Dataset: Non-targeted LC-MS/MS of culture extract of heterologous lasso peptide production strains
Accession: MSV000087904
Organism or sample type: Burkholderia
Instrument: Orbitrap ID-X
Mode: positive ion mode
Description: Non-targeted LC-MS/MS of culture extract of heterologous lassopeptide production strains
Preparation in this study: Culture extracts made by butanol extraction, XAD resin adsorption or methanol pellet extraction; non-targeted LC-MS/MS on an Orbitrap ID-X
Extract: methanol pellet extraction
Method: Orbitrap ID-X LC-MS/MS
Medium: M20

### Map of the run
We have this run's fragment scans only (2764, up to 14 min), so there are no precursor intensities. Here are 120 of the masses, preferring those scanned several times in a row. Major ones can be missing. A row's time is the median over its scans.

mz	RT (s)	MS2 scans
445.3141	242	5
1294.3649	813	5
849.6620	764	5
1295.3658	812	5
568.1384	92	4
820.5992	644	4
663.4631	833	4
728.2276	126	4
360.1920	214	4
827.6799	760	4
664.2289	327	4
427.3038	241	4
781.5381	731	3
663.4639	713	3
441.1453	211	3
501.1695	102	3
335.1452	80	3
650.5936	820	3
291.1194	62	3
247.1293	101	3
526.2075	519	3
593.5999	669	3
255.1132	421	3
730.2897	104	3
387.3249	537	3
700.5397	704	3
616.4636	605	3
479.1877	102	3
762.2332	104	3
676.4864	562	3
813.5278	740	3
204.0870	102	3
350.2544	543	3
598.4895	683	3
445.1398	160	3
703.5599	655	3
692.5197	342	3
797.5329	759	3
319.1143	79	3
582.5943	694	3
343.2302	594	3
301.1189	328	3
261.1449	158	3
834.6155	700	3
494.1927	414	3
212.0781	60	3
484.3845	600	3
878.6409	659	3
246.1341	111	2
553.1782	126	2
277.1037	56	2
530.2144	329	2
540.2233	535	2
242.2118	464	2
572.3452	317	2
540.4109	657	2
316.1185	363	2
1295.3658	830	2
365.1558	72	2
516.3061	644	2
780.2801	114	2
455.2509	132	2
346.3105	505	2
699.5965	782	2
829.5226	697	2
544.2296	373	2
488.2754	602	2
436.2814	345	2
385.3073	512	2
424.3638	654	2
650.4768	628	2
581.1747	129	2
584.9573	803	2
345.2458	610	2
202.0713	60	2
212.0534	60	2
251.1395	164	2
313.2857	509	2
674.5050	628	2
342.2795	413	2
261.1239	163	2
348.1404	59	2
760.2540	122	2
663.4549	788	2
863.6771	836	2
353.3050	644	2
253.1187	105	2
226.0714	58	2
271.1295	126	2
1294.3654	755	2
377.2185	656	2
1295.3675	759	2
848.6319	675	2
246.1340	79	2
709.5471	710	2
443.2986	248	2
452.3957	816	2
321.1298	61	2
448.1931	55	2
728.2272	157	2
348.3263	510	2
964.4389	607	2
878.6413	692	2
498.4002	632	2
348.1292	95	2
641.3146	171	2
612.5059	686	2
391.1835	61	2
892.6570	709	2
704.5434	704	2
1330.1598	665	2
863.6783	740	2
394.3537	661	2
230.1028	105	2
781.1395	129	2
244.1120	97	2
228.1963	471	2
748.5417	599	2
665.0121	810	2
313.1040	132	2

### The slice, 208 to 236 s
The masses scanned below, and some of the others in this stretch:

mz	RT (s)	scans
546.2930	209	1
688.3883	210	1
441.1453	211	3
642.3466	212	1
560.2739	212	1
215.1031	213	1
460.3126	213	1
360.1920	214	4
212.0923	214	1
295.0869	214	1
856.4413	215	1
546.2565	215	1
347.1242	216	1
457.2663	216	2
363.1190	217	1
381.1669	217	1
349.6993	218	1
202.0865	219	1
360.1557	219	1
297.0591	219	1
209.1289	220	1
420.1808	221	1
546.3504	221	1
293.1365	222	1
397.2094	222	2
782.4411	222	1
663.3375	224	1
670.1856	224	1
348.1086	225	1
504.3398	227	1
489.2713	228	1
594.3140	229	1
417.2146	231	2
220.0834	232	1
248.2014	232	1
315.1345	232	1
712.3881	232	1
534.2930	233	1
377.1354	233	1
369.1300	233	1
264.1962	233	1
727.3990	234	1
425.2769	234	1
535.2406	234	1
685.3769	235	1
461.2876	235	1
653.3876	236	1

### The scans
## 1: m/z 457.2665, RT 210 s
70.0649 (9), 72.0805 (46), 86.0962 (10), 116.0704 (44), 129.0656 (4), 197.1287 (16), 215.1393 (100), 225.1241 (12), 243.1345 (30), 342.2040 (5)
Likely formula C21H36N4O7 ([M+H]+, ion C21H37N4O7+). Likely class: Carboxylic acids and derivatives.
Ranked candidates for C21H36N4O7 [M+H]+: CCC(C)C(NC(=O)C(N)CCC(=O)O)C(=O)NC(C(=O)N1CCCC1C(=O)O)C(C)C (in silico) 0.08 | CC(C)CC(NC(=O)C(N)CCC(=O)O)C(=O)NC(C(=O)N1CCCC1C(=O)O)C(C)C (in silico) 0.06 | none of these 0.86
Assigned peaks: 70.0649 C4H8N+ | 72.0805 C4H10N+ | 86.0962 C5H12N+ | 116.0704 C5H10NO2+ | 129.0656 C5H9N2O2+ | 197.1287 C10H17N2O2+ | 215.1393 C10H19N2O3+ | 225.1241 C11H17N2O3+ | 243.1345 C11H19N2O4+

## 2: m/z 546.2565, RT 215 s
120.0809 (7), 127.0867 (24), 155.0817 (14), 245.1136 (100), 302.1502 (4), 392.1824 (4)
Likely formula C26H35N5O8 ([M+H]+, ion C26H36N5O8+). Likely class: Polypeptides.
Ranked candidates for C26H35N5O8 [M+H]+: NCC(=O)N1CCCC1C(=O)NC(Cc1ccccc1)C(=O)N1CCCC1C(=O)NC(CCC(=O)O)C(=O)O (in silico) 0.18 | none of these 0.82
Assigned peaks: 120.0809 C8H10N+ | 127.0867 C6H11N2O+ | 155.0817 C7H11N2O2+ | 245.1136 C10H17N2O5+ | 302.1502 C16H20N3O3+ | 392.1824 C19H26N3O6+

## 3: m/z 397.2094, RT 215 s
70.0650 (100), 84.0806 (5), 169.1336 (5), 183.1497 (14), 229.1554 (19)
Likely formula C18H28N4O6 ([M+H]+, ion C18H29N4O6+). Likely class: Polypeptides.
Ranked candidates for C18H28N4O6 [M+H]+: CCC(C)C(NC(=O)C1CCCN1C(=O)CNC(=O)C1CCC(=O)N1)C(=O)O (in silico) 0.11 | CC(C)CC(NC(=O)C1CCCN1C(=O)CNC(=O)C1CCC(=O)N1)C(=O)O (in silico) 0.03 | none of these 0.86
Assigned peaks: 70.0650 C4H8N+ | 84.0806 C5H10N+ | 169.1336 C9H17N2O+ | 183.1497 C10H19N2O+ | 229.1554 C11H21N2O3+

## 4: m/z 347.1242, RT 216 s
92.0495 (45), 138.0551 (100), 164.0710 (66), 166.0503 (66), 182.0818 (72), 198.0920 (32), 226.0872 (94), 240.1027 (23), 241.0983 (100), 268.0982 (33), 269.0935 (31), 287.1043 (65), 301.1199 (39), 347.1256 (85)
Likely formula C17H18N2O6 ([M+H]+, ion C17H19N2O6+).
Assigned peaks: 92.0495 C6H6N+ | 138.0551 C7H8NO2+ | 164.0710 C9H10NO2+ | 166.0503 C8H8NO3+ | 182.0818 C9H12NO3+ | 198.0920 C13H12NO+ | 226.0872 C14H12NO2+ | 240.1027 C15H14NO2+ | 347.1256 precursor

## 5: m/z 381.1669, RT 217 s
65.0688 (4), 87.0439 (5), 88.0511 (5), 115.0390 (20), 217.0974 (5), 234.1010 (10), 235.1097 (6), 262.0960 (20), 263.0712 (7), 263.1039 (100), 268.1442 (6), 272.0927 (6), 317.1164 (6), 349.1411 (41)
Losses from the precursor: CH4O to 349.1411. Low-mass fragments fit 115.0390 C5H7O3+.

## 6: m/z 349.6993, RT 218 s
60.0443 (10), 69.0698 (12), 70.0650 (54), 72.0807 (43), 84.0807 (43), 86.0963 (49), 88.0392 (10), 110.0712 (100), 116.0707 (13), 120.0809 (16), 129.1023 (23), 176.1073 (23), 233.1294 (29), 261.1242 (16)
Low-mass fragments fit 129.1023 C6H13N2O+, 120.0809 C8H10N+, 116.0707 C5H10NO2+, 110.0712 C5H8N3+, 88.0392 C3H6NO2+, 86.0963 C5H12N+, 84.0807 C5H10N+, 72.0807 C4H10N+, 70.0650 C4H8N+, 69.0698 C5H9+, 60.0443 C2H6NO+. Often a marker: 120.0809 (phenylalanine immonium), 110.0712 (histidine immonium), 86.0963 (leucine or isoleucine immonium); isomers are possible.

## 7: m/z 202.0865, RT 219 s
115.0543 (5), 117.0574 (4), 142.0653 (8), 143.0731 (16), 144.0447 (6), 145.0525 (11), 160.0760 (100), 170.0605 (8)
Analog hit: Indolelactic acid | O=C(O)C(O)Cc1c[nH]c2ccccc12 | [M+H-H2O]+ | delta +14.0157 | +CH2. (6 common, 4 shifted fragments) Ion formula C12H12NO2+. The formula is firmer than the structure.
Assigned peaks: 115.0543 C9H7+ | 142.0653 C10H8N+ | 143.0731 C10H9N+• | 144.0447 C9H6NO+ | 160.0760 C10H10NO+ | 170.0605 C11H8NO+

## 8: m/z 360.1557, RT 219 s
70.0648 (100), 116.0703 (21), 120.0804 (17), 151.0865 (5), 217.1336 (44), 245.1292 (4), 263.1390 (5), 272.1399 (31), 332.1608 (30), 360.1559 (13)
Likely formula C18H21N3O5 ([M+H]+, ion C18H22N3O5+).
Ranked candidates for C18H21N3O5 [M+H]+: O=C(O)CC1NC(=O)C(Cc2ccccc2)NC(=O)C2CCCN2C1=O (in silico) 0.18 | O=C1COC(=O)C(Cc2ccccc2)NC(=O)C2CCCN2C(=O)CN1 (in silico) 0.03 | none of these 0.79
Assigned peaks: 70.0648 C4H8N+ | 116.0703 C5H10NO2+ | 120.0804 C8H10N+ | 151.0865 C8H11N2O+ | 217.1336 C13H17N2O+ | 245.1292 C14H17N2O2+ | 263.1390 C14H19N2O3+ | 272.1399 C15H18N3O2+ | 332.1608 C17H22N3O4+ | 360.1559 precursor

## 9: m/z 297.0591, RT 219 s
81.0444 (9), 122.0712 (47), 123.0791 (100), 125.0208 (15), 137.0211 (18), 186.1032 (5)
Low-mass fragments fit 122.0712 C6H8N3+, 81.0444 C4H5N2+.

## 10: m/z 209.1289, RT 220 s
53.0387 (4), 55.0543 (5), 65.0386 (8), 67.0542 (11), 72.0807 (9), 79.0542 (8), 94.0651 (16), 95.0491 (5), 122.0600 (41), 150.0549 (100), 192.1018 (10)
Composition C11H17N2O2+; not identified further.
Assigned peaks: 53.0387 C4H5+ | 55.0543 C4H7+ | 65.0386 C5H5+ | 67.0542 C5H7+ | 72.0807 C4H10N+ | 79.0542 C6H7+ | 94.0651 C6H8N+ | 95.0491 C6H7O+ | 122.0600 C7H8NO+ | 150.0549 C8H8NO2+ | 192.1018 C11H14NO2+

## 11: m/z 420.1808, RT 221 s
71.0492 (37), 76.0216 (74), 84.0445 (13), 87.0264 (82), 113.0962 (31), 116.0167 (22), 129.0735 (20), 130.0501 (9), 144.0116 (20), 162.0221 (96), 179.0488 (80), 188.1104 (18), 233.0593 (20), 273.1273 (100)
Likely formula C17H29N3O7S ([M+H]+, ion C17H30N3O7S+). Likely class: Carboxylic acids and derivatives.
Assigned peaks: 71.0492 C4H7O+ | 76.0216 C2H6NS+ | 84.0445 C4H6NO+ | 87.0264 C4H7S+ | 113.0962 C7H13O+ | 116.0167 C4H6NOS+ | 129.0735 C7H13S+ | 130.0501 C5H8NO3+ | 144.0116 C5H6NO2S+ | 162.0221 C5H8NO3S+ | 188.1104 C9H18NOS+ | 233.0593 C8H13N2O4S+ | 273.1273 C12H21N2O3S+

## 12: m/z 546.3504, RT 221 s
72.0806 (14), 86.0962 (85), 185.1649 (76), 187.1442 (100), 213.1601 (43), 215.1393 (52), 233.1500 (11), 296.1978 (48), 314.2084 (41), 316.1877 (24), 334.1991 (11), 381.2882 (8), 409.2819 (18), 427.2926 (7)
Likely formula C25H47N5O8 ([M+H]+, ion C25H48N5O8+).
Assigned peaks: 72.0806 C4H10N+ | 86.0962 C5H12N+ | 185.1649 C10H21N2O+ | 187.1442 C9H19N2O2+ | 213.1601 C11H21N2O2+ | 215.1393 C10H19N2O3+ | 233.1500 C10H21N2O4+ | 409.2819 C21H37N4O4+

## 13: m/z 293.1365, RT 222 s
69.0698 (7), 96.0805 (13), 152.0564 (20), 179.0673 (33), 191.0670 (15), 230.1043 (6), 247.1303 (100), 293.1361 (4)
Best ion formula, uncertain: C14H22NaO5+. Another ion of the same compound would help confirm this.
Assigned peaks: 69.0698 C5H9+ | 179.0673 C8H12NaO3+ | 191.0670 C9H12NaO3+ | 247.1303 C13H20NaO3+ | 293.1361 precursor

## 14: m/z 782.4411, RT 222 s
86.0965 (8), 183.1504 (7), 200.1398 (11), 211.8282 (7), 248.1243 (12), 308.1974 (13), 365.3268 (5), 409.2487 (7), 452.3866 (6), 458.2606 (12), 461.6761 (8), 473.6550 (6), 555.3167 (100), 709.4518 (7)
[M+H]+ of C35H59N9O11; a weak lead is CCC(C)C(NC(=O)C(N)CC(N)=O)C(=O)N1CCCC1C(=O)N1CCCC1C(=O)NC(CC(C)C)C(=O)NC(C(=O)NC(CCC(N)=O)C(=O)O)C(C)O or something close to it. Likely class: Polypeptides.
Ranked candidates for C35H59N9O11 [M+H]+: CCC(C)C(NC(=O)C(N)CC(N)=O)C(=O)N1CCCC1C(=O)N1CCCC1C(=O)NC(CC(C)C)C(=O)NC(C(=O)NC(CCC(N)=O)C(=O)O)C(C)O 0.10 | none of these 0.90
Assigned peaks: 86.0965 C5H12N+ | 200.1398 C9H18N3O2+ | 308.1974 C16H26N3O3+ | 365.3268 C21H41N4O+ | 409.2487 C25H33N2O3+

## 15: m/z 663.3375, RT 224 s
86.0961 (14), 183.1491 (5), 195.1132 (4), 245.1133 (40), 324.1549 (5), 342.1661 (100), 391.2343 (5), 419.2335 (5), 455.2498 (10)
Likely formula C31H46N6O10 ([M+H]+, ion C31H47N6O10+). Likely class: Polypeptides.
Assigned peaks: 86.0961 C5H12N+ | 183.1491 C10H19N2O+ | 195.1132 C10H15N2O2+ | 324.1549 C15H22N3O5+ | 342.1661 C15H24N3O6+ | 455.2498 C21H35N4O7+

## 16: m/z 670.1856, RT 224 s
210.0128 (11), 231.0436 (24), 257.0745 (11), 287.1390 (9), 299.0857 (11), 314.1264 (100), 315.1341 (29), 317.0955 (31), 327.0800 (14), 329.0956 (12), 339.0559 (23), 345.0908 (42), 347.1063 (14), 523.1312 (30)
Unassigned.

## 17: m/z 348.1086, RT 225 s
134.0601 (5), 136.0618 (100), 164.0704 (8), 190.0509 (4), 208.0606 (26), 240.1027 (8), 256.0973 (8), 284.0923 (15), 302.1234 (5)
Losses from the precursor: CH2O2 + H2O to 284.0923. Low-mass fragments fit 136.0618 C5H6N5+. Often a marker: 136.0618 (protonated adenine); isomers are possible.

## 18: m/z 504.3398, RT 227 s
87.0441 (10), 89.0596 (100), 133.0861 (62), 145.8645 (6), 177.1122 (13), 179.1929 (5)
[M+NH4]+ of C22H46O11; a weak lead is OCCOCCOCCOCCOCCCCOCCOCCOCCOCCOCCO or something close to it. Likely class: Organooxygen compounds.
Assigned peaks: 87.0441 C4H7O2+ | 89.0596 C4H9O2+ | 133.0861 C6H13O3+ | 177.1122 C8H17O4+

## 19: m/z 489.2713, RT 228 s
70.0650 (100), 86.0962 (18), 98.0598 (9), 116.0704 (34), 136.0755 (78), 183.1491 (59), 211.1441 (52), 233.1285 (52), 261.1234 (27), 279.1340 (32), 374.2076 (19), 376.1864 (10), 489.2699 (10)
[M+H]+ of C25H36N4O6; a weak lead is CC(C)CC(N)C(=O)N1CCCC1C(=O)NC(Cc1ccc(O)cc1)C(=O)N1CCCC1C(=O)O or something close to it. Likely class: Polypeptides.
Ranked candidates for C25H36N4O6 [M+H]+: CC(C)CC(N)C(=O)N1CCCC1C(=O)NC(Cc1ccc(O)cc1)C(=O)N1CCCC1C(=O)O 0.11 | none of these 0.89
Assigned peaks: 70.0650 C4H8N+ | 86.0962 C5H12N+ | 98.0598 C5H8NO+ | 116.0704 C5H10NO2+ | 136.0755 C8H10NO+ | 183.1491 C10H19N2O+ | 211.1441 C11H19N2O2+ | 233.1285 C13H17N2O2+ | 261.1234 C14H17N2O3+ | 279.1340 C14H19N2O4+ | 374.2076 C20H28N3O4+ | 376.1864 C19H26N3O5+ | 489.2699 precursor

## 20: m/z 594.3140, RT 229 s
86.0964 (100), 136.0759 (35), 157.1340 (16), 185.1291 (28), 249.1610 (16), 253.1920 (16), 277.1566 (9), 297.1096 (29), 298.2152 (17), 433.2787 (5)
Best ion formula, uncertain: C28H44N5O9+.
Ranked candidates for C28H43N5O9 [M+H]+: CCC(C)C(N)C(=O)NC(C)C(=O)NC(CC(C)C)C(=O)NC(Cc1ccc(O)cc1)C(=O)NC(CC(=O)O)C(=O)O (in silico) 0.12 | none of these 0.88
Assigned peaks: 86.0964 C5H12N+ | 136.0759 C8H10NO+ | 157.1340 C8H17N2O+ | 185.1291 C9H17N2O2+ | 253.1920 C14H25N2O2+ | 297.1096 C16H15N3O3+•

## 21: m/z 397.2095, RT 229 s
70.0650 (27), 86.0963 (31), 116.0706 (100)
Likely formula C18H28N4O6 ([M+H]+, ion C18H29N4O6+). Likely class: Polypeptides.
Ranked candidates for C18H28N4O6 [M+H]+: CC(C)CC(NC(=O)CNC(=O)C1CCC(=O)N1)C(=O)N1CCCC1C(=O)O (in silico) 0.14 | CCC(C)C(NC(=O)CNC(=O)C1CCC(=O)N1)C(=O)N1CCCC1C(=O)O (in silico) 0.06 | none of these 0.80
Assigned peaks: 70.0650 C4H8N+ | 86.0963 C5H12N+ | 116.0706 C5H10NO2+

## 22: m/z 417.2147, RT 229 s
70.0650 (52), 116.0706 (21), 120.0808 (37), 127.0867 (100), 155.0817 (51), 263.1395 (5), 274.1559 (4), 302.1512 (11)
Likely formula C21H28N4O5 ([M+H]+, ion C21H29N4O5+). Likely class: Polypeptides.
Ranked candidates for C21H28N4O5 [M+H]+: NCC(=O)N1CCCC1C(=O)NC(Cc1ccccc1)C(=O)N1CCCC1C(=O)O (in silico) 0.21 | none of these 0.79
Assigned peaks: 70.0650 C4H8N+ | 116.0706 C5H10NO2+ | 120.0808 C8H10N+ | 127.0867 C6H11N2O+ | 155.0817 C7H11N2O2+ | 263.1395 C14H19N2O3+

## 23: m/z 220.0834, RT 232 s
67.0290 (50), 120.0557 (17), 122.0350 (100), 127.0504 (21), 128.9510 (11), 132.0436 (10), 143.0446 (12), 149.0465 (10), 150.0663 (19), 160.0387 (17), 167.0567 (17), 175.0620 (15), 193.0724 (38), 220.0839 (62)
Best ion formula, uncertain: C9H10N5O2+.
Assigned peaks: 67.0290 C3H3N2+ | 120.0557 C6H6N3+ | 122.0350 C5H4N3O+ | 127.0504 C5H7N2O2+ | 149.0465 C6H5N4O+ | 150.0663 C7H8N3O+ | 167.0567 C6H7N4O2+ | 175.0620 C8H7N4O+ | 193.0724 C8H9N4O2+ | 220.0839 precursor

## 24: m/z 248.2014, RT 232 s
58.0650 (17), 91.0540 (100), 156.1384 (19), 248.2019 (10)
Likely formula C16H26NO ([M]+, ion C16H26NO+). Likely class: Benzene and substituted derivatives.
Ranked candidates for C16H26NO [M]+: CC(=O)CCCCC[N+](C)(C)Cc1ccccc1 (in silico) 0.23 | none of these 0.77
Assigned peaks: 58.0650 C3H8N+ | 91.0540 C7H7+ | 156.1384 C9H18NO+ | 248.2019 precursor

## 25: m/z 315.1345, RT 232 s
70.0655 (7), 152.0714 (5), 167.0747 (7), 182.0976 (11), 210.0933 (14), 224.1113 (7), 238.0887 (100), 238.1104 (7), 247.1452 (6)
Best ion formula, uncertain: C17H19N2O4+. Much of the strong signal is not assigned to this ion.

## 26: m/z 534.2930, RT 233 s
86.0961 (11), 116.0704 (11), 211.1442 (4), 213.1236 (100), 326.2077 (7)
Likely formula C26H39N5O7 ([M+H]+, ion C26H40N5O7+).
Assigned peaks: 86.0961 C5H12N+ | 116.0704 C5H10NO2+ | 211.1442 C11H19N2O2+ | 213.1236 C10H17N2O3+ | 326.2077 C16H28N3O4+

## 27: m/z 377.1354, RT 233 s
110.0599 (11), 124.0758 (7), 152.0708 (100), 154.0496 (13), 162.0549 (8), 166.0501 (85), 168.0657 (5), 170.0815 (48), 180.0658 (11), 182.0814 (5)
Candidate ion formulas, none certain: C18H21N2O7+ 0.80. Top candidate: [M+H]+ of C18H20N2O7. Assuming C18H21N2O7+: assigned product ions: 182.0814 C9H12NO3+, 180.0658 C9H10NO3+, 170.0815 C8H12NO3+, 168.0657 C8H10NO3+, 166.0501 C8H8NO3+, 162.0549 C9H8NO2+, 154.0496 C7H8NO3+, 152.0708 C8H10NO2+, 124.0758 C7H10NO+, 110.0599 C6H8NO+.

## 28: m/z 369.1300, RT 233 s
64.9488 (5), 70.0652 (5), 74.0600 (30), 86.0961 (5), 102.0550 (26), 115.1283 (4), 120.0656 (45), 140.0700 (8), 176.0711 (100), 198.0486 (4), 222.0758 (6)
Candidate ion formulas, none certain: C16H21N2O8+ 0.75. Top candidate: [M+H]+ of C16H20N2O8. Assuming C16H21N2O8+: fragments: 222.0758 C11H12NO4+, 176.0711 C10H10NO2+, 140.0700 C7H10NO2+, 120.0656 C4H10NO3+, 102.0550 C4H8NO2+, 86.0961 C5H12N+, 74.0600 C3H8NO+, 70.0652 C4H8N+.

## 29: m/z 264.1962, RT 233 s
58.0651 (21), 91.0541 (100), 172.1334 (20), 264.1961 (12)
Likely formula C16H26NO2 ([M]+, ion C16H26NO2+). Likely class: Benzene and substituted derivatives.
Ranked candidates for C16H26NO2 [M]+: C[N+](C)(CCCCCCC(=O)O)Cc1ccccc1 (in silico) 0.18 | none of these 0.82
Assigned peaks: 58.0651 C3H8N+ | 91.0541 C7H7+ | 172.1334 C9H18NO2+ | 264.1961 precursor

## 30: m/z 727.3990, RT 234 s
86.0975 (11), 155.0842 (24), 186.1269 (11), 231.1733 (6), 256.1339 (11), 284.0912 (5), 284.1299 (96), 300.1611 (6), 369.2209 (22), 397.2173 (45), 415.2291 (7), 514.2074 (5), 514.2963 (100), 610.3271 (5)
Likely formula C32H54N8O11 ([M+H]+, ion C32H55N8O11+). Likely class: Carboxylic acids and derivatives.
Ranked candidates for C32H54N8O11 [M+H]+: CCC(C)C(NC(=O)C(CCC(=O)O)NC(=O)CNC(=O)C1CCCN1C(=O)C(NC(=O)C(N)CC(N)=O)C(C)C)C(=O)NC(C(=O)O)C(C)C (in silico) 0.08 | CC(C)CC(NC(=O)C(CCC(=O)O)NC(=O)CNC(=O)C1CCCN1C(=O)C(NC(=O)C(N)CC(N)=O)C(C)C)C(=O)NC(C(=O)O)C(C)C (in silico) 0.03 | none of these 0.89
Assigned peaks: 186.1269 C13H16N+ | 256.1339 C16H18NO2+ | 284.0912 C16H14NO4+ | 300.1611 C7H22N7O6+

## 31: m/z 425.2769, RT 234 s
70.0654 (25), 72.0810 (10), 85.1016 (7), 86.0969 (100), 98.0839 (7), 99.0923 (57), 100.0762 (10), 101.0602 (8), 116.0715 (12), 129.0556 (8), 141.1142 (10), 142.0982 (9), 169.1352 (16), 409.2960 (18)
Likely formula C21H36N4O5 ([M+H]+, ion C21H37N4O5+). A better scan would help confirm this.
Ranked candidates for C21H36N4O5 [M+H]+: CCC(C)C(N)C(=O)N1CCCC1C(=O)N1CCCC1C(=O)NC(C(=O)O)C(C)C (in silico) 0.09 | CC(C)CC(N)C(=O)N1CCCC1C(=O)N1CCCC1C(=O)NC(C(=O)O)C(C)C (in silico) 0.05 | none of these 0.86
Assigned peaks: 70.0654 C4H8N+ | 72.0810 C4H10N+ | 85.1016 C6H13+ | 86.0969 C5H12N+ | 99.0923 C5H11N2+ | 100.0762 C5H10NO+ | 101.0602 C5H9O2+ | 116.0715 C5H10NO2+ | 141.1142 C6H13N4+ | 142.0982 C6H12N3O+

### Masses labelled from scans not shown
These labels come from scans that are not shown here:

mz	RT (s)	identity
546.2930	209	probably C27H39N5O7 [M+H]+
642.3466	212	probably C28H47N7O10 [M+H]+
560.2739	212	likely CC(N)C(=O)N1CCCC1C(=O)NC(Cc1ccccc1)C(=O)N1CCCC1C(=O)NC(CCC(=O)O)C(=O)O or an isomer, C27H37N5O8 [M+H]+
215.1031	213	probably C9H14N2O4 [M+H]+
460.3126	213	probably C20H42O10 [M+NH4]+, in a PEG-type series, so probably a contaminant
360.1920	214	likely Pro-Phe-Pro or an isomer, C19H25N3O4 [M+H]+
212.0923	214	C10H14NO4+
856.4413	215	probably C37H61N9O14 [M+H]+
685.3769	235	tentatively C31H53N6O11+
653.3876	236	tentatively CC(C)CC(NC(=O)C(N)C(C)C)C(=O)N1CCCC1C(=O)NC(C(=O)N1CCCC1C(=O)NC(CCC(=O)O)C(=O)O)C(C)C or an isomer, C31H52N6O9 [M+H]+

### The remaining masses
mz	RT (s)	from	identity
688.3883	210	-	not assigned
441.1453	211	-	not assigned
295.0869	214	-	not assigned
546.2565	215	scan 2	probably C26H35N5O8 [M+H]+
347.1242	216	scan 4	probably C17H18N2O6 [M+H]+
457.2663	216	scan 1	probably C21H36N4O7 [M+H]+
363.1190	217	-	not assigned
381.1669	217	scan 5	not assigned
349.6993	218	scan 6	not assigned
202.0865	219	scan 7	C12H12NO2+
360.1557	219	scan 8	probably C18H21N3O5 [M+H]+
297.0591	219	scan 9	not assigned
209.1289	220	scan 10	C11H17N2O2+
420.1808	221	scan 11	probably C17H29N3O7S [M+H]+
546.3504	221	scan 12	probably C25H47N5O8 [M+H]+
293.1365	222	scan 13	tentatively C14H22NaO5+
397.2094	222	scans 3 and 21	probably C18H28N4O6 [M+H]+
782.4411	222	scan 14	tentatively CCC(C)C(NC(=O)C(N)CC(N)=O)C(=O)N1CCCC1C(=O)N1CCCC1C(=O)NC(CC(C)C)C(=O)NC(C(=O)NC(CCC(N)=O)C(=O)O)C(C)O or an isomer, C35H59N9O11 [M+H]+
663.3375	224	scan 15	probably C31H46N6O10 [M+H]+
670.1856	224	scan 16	not assigned
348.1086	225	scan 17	not assigned
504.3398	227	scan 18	tentatively OCCOCCOCCOCCOCCCCOCCOCCOCCOCCOCCO or an isomer, C22H46O11 [M+NH4]+, usually a lab contaminant
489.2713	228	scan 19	tentatively CC(C)CC(N)C(=O)N1CCCC1C(=O)NC(Cc1ccc(O)cc1)C(=O)N1CCCC1C(=O)O or an isomer, C25H36N4O6 [M+H]+
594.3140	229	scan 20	tentatively C28H44N5O9+
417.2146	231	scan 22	probably C21H28N4O5 [M+H]+
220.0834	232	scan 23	tentatively C9H10N5O2+
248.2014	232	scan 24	probably C16H26NO [M]+
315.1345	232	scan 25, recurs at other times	tentatively C17H19N2O4+ (the spectrum may be mixed) (perhaps background, or a peak's tail)
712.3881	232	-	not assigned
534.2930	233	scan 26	probably C26H39N5O7 [M+H]+
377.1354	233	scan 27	not assigned
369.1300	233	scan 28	not assigned
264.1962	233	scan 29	probably C16H26NO2 [M]+
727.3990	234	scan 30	probably C32H54N8O11 [M+H]+
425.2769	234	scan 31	probably C21H36N4O5 [M+H]+
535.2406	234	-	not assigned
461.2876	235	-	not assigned